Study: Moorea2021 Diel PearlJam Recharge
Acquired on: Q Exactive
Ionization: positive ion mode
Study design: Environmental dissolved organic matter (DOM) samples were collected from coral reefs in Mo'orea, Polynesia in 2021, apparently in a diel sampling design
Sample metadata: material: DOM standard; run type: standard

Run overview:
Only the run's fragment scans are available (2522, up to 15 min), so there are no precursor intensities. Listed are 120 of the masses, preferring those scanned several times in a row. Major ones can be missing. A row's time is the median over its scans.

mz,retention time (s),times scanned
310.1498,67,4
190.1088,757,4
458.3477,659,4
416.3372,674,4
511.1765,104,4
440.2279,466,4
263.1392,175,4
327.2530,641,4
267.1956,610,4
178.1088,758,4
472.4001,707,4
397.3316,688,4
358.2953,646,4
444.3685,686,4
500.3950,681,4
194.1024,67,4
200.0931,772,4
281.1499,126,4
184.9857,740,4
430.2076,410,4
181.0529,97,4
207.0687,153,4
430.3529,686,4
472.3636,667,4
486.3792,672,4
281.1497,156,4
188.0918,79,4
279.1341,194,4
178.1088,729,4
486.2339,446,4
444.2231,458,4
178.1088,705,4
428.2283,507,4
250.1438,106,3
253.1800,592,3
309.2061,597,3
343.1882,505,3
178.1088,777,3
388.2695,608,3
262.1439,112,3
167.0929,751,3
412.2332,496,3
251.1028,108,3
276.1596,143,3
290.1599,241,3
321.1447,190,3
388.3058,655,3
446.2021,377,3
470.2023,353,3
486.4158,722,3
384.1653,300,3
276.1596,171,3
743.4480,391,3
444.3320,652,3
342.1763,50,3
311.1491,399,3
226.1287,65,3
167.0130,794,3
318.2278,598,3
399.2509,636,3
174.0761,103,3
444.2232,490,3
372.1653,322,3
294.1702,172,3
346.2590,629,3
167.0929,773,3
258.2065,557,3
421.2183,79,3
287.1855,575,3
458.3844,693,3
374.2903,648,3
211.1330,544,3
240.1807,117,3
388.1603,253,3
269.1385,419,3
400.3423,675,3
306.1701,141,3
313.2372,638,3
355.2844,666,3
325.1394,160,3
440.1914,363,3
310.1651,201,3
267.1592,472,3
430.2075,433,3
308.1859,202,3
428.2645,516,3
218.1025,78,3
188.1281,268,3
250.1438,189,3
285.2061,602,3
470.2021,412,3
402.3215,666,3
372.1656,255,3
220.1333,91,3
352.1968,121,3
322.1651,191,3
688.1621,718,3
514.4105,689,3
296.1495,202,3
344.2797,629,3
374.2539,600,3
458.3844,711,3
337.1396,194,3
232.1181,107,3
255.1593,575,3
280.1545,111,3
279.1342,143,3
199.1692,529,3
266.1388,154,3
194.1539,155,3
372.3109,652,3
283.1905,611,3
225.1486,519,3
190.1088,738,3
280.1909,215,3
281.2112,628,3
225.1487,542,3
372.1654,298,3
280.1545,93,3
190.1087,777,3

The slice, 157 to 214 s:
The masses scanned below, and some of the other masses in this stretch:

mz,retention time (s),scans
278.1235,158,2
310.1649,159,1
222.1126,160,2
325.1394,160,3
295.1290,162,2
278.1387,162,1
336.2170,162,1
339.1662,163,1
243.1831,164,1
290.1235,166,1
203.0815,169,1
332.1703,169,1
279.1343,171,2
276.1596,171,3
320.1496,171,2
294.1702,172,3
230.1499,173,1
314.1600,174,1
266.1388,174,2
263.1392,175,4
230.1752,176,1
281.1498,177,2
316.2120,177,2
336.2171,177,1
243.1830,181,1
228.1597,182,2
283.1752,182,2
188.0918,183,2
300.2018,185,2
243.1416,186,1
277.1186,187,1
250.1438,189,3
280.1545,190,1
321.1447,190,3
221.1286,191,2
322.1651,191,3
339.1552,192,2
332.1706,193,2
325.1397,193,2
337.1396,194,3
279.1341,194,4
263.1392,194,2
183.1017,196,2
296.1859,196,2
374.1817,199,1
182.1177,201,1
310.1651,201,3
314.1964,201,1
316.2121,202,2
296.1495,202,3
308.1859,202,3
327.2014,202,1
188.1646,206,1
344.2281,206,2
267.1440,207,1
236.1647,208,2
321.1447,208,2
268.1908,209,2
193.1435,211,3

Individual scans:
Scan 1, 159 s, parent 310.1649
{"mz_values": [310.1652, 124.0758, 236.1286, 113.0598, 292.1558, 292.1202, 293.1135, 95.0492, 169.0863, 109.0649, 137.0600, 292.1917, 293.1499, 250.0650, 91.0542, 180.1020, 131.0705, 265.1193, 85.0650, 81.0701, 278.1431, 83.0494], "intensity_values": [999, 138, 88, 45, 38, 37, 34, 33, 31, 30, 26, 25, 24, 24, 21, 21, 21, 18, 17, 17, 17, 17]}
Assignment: Ion formula C16H24NO5+; adduct and structure open. This ion alone may not settle the call. (p = 0.95).
Annotated peaks: 310.1652 precursor; 236.1286 C13H18NO3+ (C3H6O2 lost); 180.1020 C10H14NO2+; 169.0863 C9H13O3+; 137.0600 C8H9O2+; 131.0705 C6H11O3+; 124.0758 C7H10NO+; 113.0598 C6H9O2+; 109.0649 C7H9O+; 95.0492 C6H7O+; 91.0542 C7H7+; 85.0650 C5H9O+; 83.0494 C5H7O+; 81.0701 C6H9+

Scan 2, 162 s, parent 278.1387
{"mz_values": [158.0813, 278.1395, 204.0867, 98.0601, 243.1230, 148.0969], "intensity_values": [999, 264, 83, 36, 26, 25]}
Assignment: Best ion formula, uncertain: C15H20NO4+. (p = 0.85).
Annotated peaks: 278.1395 precursor; 158.0813 C7H12NO3+

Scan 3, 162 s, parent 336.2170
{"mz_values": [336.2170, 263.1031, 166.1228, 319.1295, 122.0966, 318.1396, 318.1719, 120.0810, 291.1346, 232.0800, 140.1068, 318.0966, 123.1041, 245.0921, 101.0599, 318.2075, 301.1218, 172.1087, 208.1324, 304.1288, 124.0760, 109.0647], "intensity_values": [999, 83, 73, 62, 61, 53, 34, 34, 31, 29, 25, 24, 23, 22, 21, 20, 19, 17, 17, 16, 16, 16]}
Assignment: Losses from the precursor: H2O to 318.2075. Fragments with one fitting formula: 172.1087 C7H14N3O2+, 166.1228 C10H16NO+, 140.1068 C8H14NO+, 124.0760 C7H10NO+, 122.0966 C8H12N+, 120.0810 C8H10N+, 109.0647 C7H9O+, 101.0599 C5H9O2+. Often a marker: 120.0810 (phenylalanine immonium); isomers are possible.

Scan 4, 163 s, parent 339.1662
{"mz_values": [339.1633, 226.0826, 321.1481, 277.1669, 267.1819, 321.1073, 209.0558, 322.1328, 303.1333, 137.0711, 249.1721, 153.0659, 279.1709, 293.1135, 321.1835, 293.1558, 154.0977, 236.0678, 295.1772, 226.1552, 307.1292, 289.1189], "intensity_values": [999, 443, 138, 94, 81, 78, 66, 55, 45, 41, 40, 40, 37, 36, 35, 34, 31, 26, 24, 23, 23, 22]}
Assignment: Fragments with one fitting formula: 154.0977 C7H12N3O+, 153.0659 C7H9N2O2+, 137.0711 C7H9N2O+.

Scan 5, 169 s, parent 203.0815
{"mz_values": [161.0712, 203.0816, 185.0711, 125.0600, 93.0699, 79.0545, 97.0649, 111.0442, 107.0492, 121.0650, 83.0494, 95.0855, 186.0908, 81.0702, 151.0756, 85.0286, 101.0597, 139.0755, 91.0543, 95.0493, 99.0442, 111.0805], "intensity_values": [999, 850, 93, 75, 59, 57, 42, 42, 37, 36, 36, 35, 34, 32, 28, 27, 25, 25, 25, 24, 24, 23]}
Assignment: Ion formula C11H11N2O2+; adduct and structure open. (p = 1.00).
Annotated peaks: 203.0816 precursor; 185.0711 C11H9N2O+ (H2O lost); 161.0712 C9H9N2O+ (C2H2O lost); 125.0600 C7H9O2+ (C4H2N2 lost); 111.0442 C6H7O2+ (C5H4N2 lost); 93.0699 C7H9+; 79.0545 C6H7+

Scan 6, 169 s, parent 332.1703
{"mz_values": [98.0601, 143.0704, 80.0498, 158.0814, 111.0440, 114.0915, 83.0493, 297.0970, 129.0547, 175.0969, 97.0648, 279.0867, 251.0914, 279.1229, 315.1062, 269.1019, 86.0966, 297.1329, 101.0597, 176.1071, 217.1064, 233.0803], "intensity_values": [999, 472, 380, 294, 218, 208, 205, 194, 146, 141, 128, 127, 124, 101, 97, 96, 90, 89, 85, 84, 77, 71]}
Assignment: Ion formula C15H26NO7+; adduct and structure open. (p = 0.97).
Annotated peaks: 297.1329 C15H21O6+ (H2O + NH3 lost); 279.1229 C15H19O5+ (2 H2O + NH3 lost); 269.1019 C13H17O6+; 251.0914 C13H15O5+; 233.0803 C13H13O4+; 217.1064 C10H17O5+; 176.1071 C11H14NO+; 175.0969 C8H15O4+; 158.0814 C7H12NO3+; 143.0704 C7H11O3+; 129.0547 C6H9O3+; 114.0915 C6H12NO+; 111.0440 C6H7O2+; 101.0597 C5H9O2+; 98.0601 C5H8NO+; 97.0648 C6H9O+; 86.0966 C5H12N+; 83.0493 C5H7O+; 80.0498 C5H6N+

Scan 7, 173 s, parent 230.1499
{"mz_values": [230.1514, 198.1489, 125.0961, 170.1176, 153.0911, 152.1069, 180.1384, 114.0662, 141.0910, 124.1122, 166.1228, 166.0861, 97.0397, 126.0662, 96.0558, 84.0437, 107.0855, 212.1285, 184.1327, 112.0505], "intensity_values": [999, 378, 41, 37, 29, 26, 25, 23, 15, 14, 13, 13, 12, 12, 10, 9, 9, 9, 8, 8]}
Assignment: Best ion formula, uncertain: C10H20N3O3+. This ion alone may not settle the call.

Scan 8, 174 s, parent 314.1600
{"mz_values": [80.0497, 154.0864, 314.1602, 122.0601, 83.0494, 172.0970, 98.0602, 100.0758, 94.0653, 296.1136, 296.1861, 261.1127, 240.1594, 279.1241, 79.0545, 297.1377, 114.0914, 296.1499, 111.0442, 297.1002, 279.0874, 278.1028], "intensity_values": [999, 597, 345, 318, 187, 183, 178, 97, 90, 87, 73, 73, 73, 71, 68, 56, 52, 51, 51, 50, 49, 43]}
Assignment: Ion formula C15H24NO6+; adduct and structure open. (p = 0.99).
Annotated peaks: 314.1602 precursor; 296.1499 C15H22NO5+ (H2O lost); 261.1127 C15H17O4+ (2 H2O + NH3 lost); 240.1594 C13H22NO3+ (C2H2O3 lost); 172.0970 C8H14NO3+; 154.0864 C8H12NO2+; 122.0601 C7H8NO+; 114.0914 C6H12NO+; 111.0442 C6H7O2+; 100.0758 C5H10NO+; 98.0602 C5H8NO+; 94.0653 C6H8N+; 83.0494 C5H7O+; 80.0497 C5H6N+; 79.0545 C6H7+

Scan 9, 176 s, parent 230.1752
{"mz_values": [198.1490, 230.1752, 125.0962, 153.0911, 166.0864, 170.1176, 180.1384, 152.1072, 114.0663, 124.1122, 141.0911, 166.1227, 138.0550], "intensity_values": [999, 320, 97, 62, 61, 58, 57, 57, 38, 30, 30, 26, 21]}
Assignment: Ion C12H24NO3+, likely [M+H]+ of C12H23NO3; structure open. (p = 0.74).
Annotated peaks: 230.1752 precursor; 198.1490 C11H20NO2+ (CH4O lost); 180.1384 C11H18NO+; 170.1176 C9H16NO2+ (C3H8O lost); 153.0911 C9H13O2+; 152.1072 C9H14NO+; 125.0962 C8H13O+

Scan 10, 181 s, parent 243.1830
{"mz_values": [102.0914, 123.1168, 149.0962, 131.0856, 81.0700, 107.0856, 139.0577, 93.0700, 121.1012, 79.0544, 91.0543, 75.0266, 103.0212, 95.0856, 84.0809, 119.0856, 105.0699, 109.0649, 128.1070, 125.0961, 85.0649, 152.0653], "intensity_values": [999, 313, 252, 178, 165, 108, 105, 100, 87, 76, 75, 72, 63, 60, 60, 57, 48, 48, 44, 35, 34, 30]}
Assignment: Fragments with one fitting formula: 123.1168 C9H15+, 121.1012 C9H13+, 119.0856 C9H11+, 107.0856 C8H11+, 102.0914 C5H12NO+, 95.0856 C7H11+, 93.0700 C7H9+, 91.0543 C7H7+, 84.0809 C5H10N+, 81.0700 C6H9+, 79.0544 C6H7+.

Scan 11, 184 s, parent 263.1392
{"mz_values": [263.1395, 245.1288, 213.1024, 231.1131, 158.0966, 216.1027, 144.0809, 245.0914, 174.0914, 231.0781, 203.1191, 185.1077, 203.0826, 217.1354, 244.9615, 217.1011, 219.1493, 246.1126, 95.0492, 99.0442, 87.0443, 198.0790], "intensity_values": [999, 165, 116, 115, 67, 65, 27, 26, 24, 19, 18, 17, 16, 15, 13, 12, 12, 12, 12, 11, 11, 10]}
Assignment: Ion formula C14H19N2O3+; adduct and structure open. (p = 1.00).
Annotated peaks: 263.1395 precursor; 246.1126 C14H16NO3+ (NH3 lost); 245.1288 C14H17N2O2+ (H2O lost); 231.1131 C13H15N2O2+ (CH4O lost); 219.1493 C13H19N2O+ (CO2 lost); 216.1027 C13H14NO2+ (CH5NO lost); 213.1024 C13H13N2O+; 203.1191 C12H15N2O+ (C2H4O2 lost); 203.0826 C11H11N2O2+ (C3H8O lost); 185.1077 C12H13N2+ (C2H6O3 lost); 174.0914 C11H12NO+ (C3H7NO2 lost); 158.0966 C11H12N+; 144.0809 C10H10N+; 99.0442 C5H7O2+; 95.0492 C6H7O+; 87.0443 C4H7O2+

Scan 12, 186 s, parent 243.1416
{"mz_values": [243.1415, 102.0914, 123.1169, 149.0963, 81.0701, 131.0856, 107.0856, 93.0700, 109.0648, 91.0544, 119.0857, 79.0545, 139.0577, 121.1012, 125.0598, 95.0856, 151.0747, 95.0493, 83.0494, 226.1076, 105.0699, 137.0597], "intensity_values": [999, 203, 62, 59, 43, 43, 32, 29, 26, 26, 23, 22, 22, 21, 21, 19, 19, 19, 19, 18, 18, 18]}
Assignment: Best ion formula, uncertain: C13H23O2S+. This ion alone may not settle the call. (p = 0.72).
Annotated peaks: 243.1415 precursor; 151.0747 C9H11O2+; 149.0963 C10H13O+; 139.0577 C8H11S+; 137.0597 C8H9O2+; 131.0856 C10H11+; 125.0598 C7H9O2+; 123.1169 C9H15+; 121.1012 C9H13+; 119.0857 C9H11+; 109.0648 C7H9O+; 107.0856 C8H11+; 105.0699 C8H9+; 95.0856 C7H11+; 95.0493 C6H7O+; 93.0700 C7H9+; 91.0544 C7H7+; 83.0494 C5H7O+; 81.0701 C6H9+; 79.0545 C6H7+

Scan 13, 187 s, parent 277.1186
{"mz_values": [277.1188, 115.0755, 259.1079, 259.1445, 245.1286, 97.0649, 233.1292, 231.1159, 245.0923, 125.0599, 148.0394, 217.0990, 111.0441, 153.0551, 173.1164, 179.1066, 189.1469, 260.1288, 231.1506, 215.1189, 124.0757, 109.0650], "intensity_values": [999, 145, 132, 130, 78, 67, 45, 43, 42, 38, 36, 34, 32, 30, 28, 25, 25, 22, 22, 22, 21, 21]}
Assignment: Ion C14H17N2O4+, likely [M+H]+ of C14H16N2O4; structure open. (p = 0.78).
Annotated peaks: 277.1188 precursor; 259.1079 C14H15N2O3+ (H2O lost); 245.0923 C13H13N2O3+ (CH4O lost); 233.1292 C13H17N2O2+ (CO2 lost); 215.1189 C13H15N2O+ (CH2O3 lost); 179.1066 C11H15O2+ (C3H2N2O2 lost); 153.0551 C8H9O3+; 148.0394 C8H6NO2+; 125.0599 C7H9O2+; 124.0757 C7H10NO+; 115.0755 C6H11O2+; 111.0441 C6H7O2+; 109.0650 C7H9O+; 97.0649 C6H9O+

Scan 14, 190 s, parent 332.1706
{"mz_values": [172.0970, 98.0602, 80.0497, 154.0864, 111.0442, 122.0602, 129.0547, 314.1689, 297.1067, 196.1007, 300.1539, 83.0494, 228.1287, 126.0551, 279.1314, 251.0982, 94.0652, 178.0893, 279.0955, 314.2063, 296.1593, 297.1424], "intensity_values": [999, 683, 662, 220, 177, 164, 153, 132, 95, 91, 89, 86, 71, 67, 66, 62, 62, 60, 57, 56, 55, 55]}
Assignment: Ion formula C15H26NO7+; adduct and structure open. A better scan would help confirm this. (p = 0.96).
Annotated peaks: 172.0970 C8H14NO3+; 154.0864 C8H12NO2+; 129.0547 C6H9O3+; 126.0551 C6H8NO2+; 122.0602 C7H8NO+; 111.0442 C6H7O2+; 98.0602 C5H8NO+; 94.0652 C6H8N+; 83.0494 C5H7O+; 80.0497 C5H6N+

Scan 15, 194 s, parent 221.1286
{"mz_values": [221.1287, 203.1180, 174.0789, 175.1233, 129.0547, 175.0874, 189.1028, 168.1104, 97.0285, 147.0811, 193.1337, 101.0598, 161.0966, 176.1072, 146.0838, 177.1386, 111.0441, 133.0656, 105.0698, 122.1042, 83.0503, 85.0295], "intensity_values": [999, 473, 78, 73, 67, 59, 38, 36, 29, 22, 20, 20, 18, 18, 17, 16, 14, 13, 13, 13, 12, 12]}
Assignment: Ion C12H17N2O2+, likely [M+H]+ of C12H16N2O2; structure open. A better scan would help confirm this. (p = 0.86).
Annotated peaks: 221.1287 precursor; 203.1180 C12H15N2O+ (H2O lost); 193.1337 C11H17N2O+ (CO lost); 189.1028 C11H13N2O+ (CH4O lost); 175.1233 C11H15N2+ (CH2O2 lost); 175.0874 C10H11N2O+ (C2H6O lost); 174.0789 C10H10N2O+•; 147.0811 C10H11O+ (C2H6N2O lost); 101.0598 C5H9O2+; 97.0285 C5H5O2+

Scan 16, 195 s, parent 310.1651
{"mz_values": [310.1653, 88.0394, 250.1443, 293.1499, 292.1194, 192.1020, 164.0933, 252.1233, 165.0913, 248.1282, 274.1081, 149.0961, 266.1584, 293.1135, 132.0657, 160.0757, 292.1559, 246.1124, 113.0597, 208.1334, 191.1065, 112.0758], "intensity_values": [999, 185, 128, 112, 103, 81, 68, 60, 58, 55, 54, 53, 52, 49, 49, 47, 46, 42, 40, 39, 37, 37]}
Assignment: Ion formula C16H24NO5+; adduct and structure open. (p = 1.00).
Annotated peaks: 310.1653 precursor; 252.1233 C13H18NO4+ (C3H6O lost); 250.1443 C14H20NO3+ (C2H4O2 lost); 248.1282 C14H18NO3+ (C2H6O2 lost); 246.1124 C14H16NO3+; 208.1334 C12H18NO2+; 192.1020 C11H14NO2+; 191.1065 C12H15O2+; 165.0913 C10H13O2+; 160.0757 C10H10NO+; 149.0961 C10H13O+; 132.0657 C5H10NO3+; 113.0597 C6H9O2+; 112.0758 C6H10NO+; 88.0394 C3H6NO2+

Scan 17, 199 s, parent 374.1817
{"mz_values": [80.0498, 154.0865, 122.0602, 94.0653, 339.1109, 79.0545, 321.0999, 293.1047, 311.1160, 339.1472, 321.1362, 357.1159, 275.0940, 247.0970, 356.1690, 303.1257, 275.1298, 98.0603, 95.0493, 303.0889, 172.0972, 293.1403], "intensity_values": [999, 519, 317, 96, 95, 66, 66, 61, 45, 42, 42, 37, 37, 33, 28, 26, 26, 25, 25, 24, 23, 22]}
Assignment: Formula candidates: C17H28NO8+ 0.86. Under C17H28NO8+: fragments: 154.0865 C8H12NO2+, 122.0602 C7H8NO+, 94.0653 C6H8N+, 80.0498 C5H6N+, 79.0545 C6H7+.

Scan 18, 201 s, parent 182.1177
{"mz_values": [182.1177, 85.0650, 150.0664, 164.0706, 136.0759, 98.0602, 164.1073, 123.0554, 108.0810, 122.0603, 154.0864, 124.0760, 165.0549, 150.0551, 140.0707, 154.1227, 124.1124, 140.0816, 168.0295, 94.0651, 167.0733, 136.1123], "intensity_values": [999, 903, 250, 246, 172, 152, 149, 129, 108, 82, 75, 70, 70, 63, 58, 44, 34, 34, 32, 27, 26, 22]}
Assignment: Ion C10H16NO2+, likely [M+H]+ of C10H15NO2; structure open. (p = 0.76).
Annotated peaks: 182.1177 precursor; 164.1073 C10H14NO+ (H2O lost); 154.1227 C9H16NO+ (CO lost); 154.0864 C8H12NO2+ (C2H4 lost); 140.0707 C7H10NO2+ (C3H6 lost); 136.0759 C8H10NO+ (C2H6O lost); 124.0760 C7H10NO+ (C3H6O lost); 122.0603 C7H8NO+ (C3H8O lost); 108.0810 C7H10N+ (C3H6O2 lost); 98.0602 C5H8NO+ (C5H8O lost); 85.0650 C5H9O+ (C5H7NO lost)

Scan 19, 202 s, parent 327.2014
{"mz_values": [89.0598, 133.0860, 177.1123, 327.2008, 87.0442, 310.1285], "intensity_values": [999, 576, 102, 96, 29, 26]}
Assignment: C14H30O8, seen as [M+H]+; assigned to heptaethylene glycol, OCCOCCOCCOCCOCCOCCOCCO. (p = 0.98).
Annotated peaks: 327.2008 precursor; 177.1123 C8H17O4+; 133.0860 C6H13O3+; 89.0598 C4H9O2+
Candidates for C14H30O8 [M+H]+, with the chance of each: heptaethylene glycol, OCCOCCOCCOCCOCCOCCOCCO: 0.98; none of these: 0.02

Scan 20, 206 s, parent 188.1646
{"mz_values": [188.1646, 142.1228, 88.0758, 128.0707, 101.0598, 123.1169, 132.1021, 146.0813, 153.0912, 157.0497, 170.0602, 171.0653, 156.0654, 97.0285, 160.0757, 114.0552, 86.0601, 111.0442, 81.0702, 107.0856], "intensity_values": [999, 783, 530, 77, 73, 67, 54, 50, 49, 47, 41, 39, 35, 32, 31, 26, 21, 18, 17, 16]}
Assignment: Ion C10H22NO2+, likely [M+H]+ of C10H21NO2; structure open. (p = 0.75).
Annotated peaks: 188.1646 precursor; 142.1228 C8H16NO+ (C2H6O lost); 132.1021 C6H14NO2+ (C4H8 lost); 123.1169 C9H15+; 101.0598 C5H9O2+ (C5H13N lost); 88.0758 C4H10NO+

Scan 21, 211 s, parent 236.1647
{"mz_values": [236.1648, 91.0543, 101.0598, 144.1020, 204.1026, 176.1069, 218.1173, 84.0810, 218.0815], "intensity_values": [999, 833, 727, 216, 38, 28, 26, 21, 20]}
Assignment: Ion formula C14H22NO2+; adduct and structure open. (p = 0.99).
Annotated peaks: 236.1648 precursor; 144.1020 C7H14NO2+ (C7H8 lost); 101.0598 C5H9O2+; 91.0543 C7H7+

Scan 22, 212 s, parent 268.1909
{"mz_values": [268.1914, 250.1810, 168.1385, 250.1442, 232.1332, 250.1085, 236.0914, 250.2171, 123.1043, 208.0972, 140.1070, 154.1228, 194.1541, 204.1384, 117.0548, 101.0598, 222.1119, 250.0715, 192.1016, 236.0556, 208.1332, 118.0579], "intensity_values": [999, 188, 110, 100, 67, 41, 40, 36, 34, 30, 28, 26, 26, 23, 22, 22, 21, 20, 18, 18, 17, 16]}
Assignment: Ion formula C15H26NO3+; adduct and structure open. (p = 0.94).
Annotated peaks: 268.1914 precursor; 250.1810 C15H24NO2+ (H2O lost); 208.1332 C12H18NO2+ (C3H8O lost); 204.1384 C13H18NO+; 194.1541 C12H20NO+ (C3H6O2 lost); 168.1385 C10H18NO+; 154.1228 C9H16NO+; 140.1070 C8H14NO+; 117.0548 C5H9O3+; 101.0598 C5H9O2+

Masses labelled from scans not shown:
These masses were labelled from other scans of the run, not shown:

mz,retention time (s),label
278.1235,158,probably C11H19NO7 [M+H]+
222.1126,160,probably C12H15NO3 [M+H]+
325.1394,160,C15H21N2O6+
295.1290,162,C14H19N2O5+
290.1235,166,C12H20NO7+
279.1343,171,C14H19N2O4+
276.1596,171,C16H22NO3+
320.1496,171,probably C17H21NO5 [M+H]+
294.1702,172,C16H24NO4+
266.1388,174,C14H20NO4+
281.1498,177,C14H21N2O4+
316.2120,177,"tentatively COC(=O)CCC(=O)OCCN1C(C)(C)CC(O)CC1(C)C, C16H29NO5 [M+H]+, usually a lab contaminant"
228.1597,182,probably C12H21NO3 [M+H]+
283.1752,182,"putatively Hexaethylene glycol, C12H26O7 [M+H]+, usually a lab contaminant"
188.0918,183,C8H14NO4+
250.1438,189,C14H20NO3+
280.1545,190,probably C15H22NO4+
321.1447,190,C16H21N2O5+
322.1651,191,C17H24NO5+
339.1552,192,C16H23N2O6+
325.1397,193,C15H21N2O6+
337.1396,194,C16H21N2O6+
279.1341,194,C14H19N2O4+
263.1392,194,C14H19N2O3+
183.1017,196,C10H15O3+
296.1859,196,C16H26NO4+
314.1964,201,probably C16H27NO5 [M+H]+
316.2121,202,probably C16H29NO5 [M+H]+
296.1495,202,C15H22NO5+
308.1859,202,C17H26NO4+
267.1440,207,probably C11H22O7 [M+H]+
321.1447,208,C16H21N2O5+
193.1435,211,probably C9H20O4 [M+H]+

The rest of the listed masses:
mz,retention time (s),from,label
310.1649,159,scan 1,probably C16H24NO5+
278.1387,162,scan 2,tentatively C15H20NO4+
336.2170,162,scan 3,unknown
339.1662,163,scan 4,unknown
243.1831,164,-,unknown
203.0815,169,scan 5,C11H11N2O2+
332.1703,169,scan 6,C15H26NO7+
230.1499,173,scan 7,tentatively C10H20N3O3+
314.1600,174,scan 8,C15H24NO6+
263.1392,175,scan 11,C14H19N2O3+
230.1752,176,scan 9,probably C12H23NO3 [M+H]+
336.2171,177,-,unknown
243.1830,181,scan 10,unknown
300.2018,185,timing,"probably [M+NH4]+ of the molecule that gives 283.1752 (putatively Hexaethylene glycol), usually a lab contaminant"
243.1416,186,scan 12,tentatively C13H23O2S+
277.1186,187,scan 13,probably C14H16N2O4 [M+H]+
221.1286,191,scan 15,probably C12H16N2O2 [M+H]+
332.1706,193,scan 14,probably C15H26NO7+
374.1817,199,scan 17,unknown
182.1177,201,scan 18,probably C10H15NO2 [M+H]+
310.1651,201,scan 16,C16H24NO5+
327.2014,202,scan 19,"heptaethylene glycol, C14H30O8 [M+H]+, usually a lab contaminant"
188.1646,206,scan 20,probably C10H21NO2 [M+H]+
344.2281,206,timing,"probably [M+NH4]+ of the molecule that gives 327.2014 (heptaethylene glycol), usually a lab contaminant"
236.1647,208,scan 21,C14H22NO2+
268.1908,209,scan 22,C15H26NO3+

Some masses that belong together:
- At 182 s, 2 masses probably come from one molecule, putatively Hexaethylene glycol (C12H26O7), usually a lab contaminant: 283.1752 [M+H]+ and 300.2018 [M+NH4]+.
- At 202 s, 2 masses probably come from one molecule, heptaethylene glycol (C14H30O8), usually a lab contaminant: 327.2014 [M+H]+ and 344.2281 [M+NH4]+.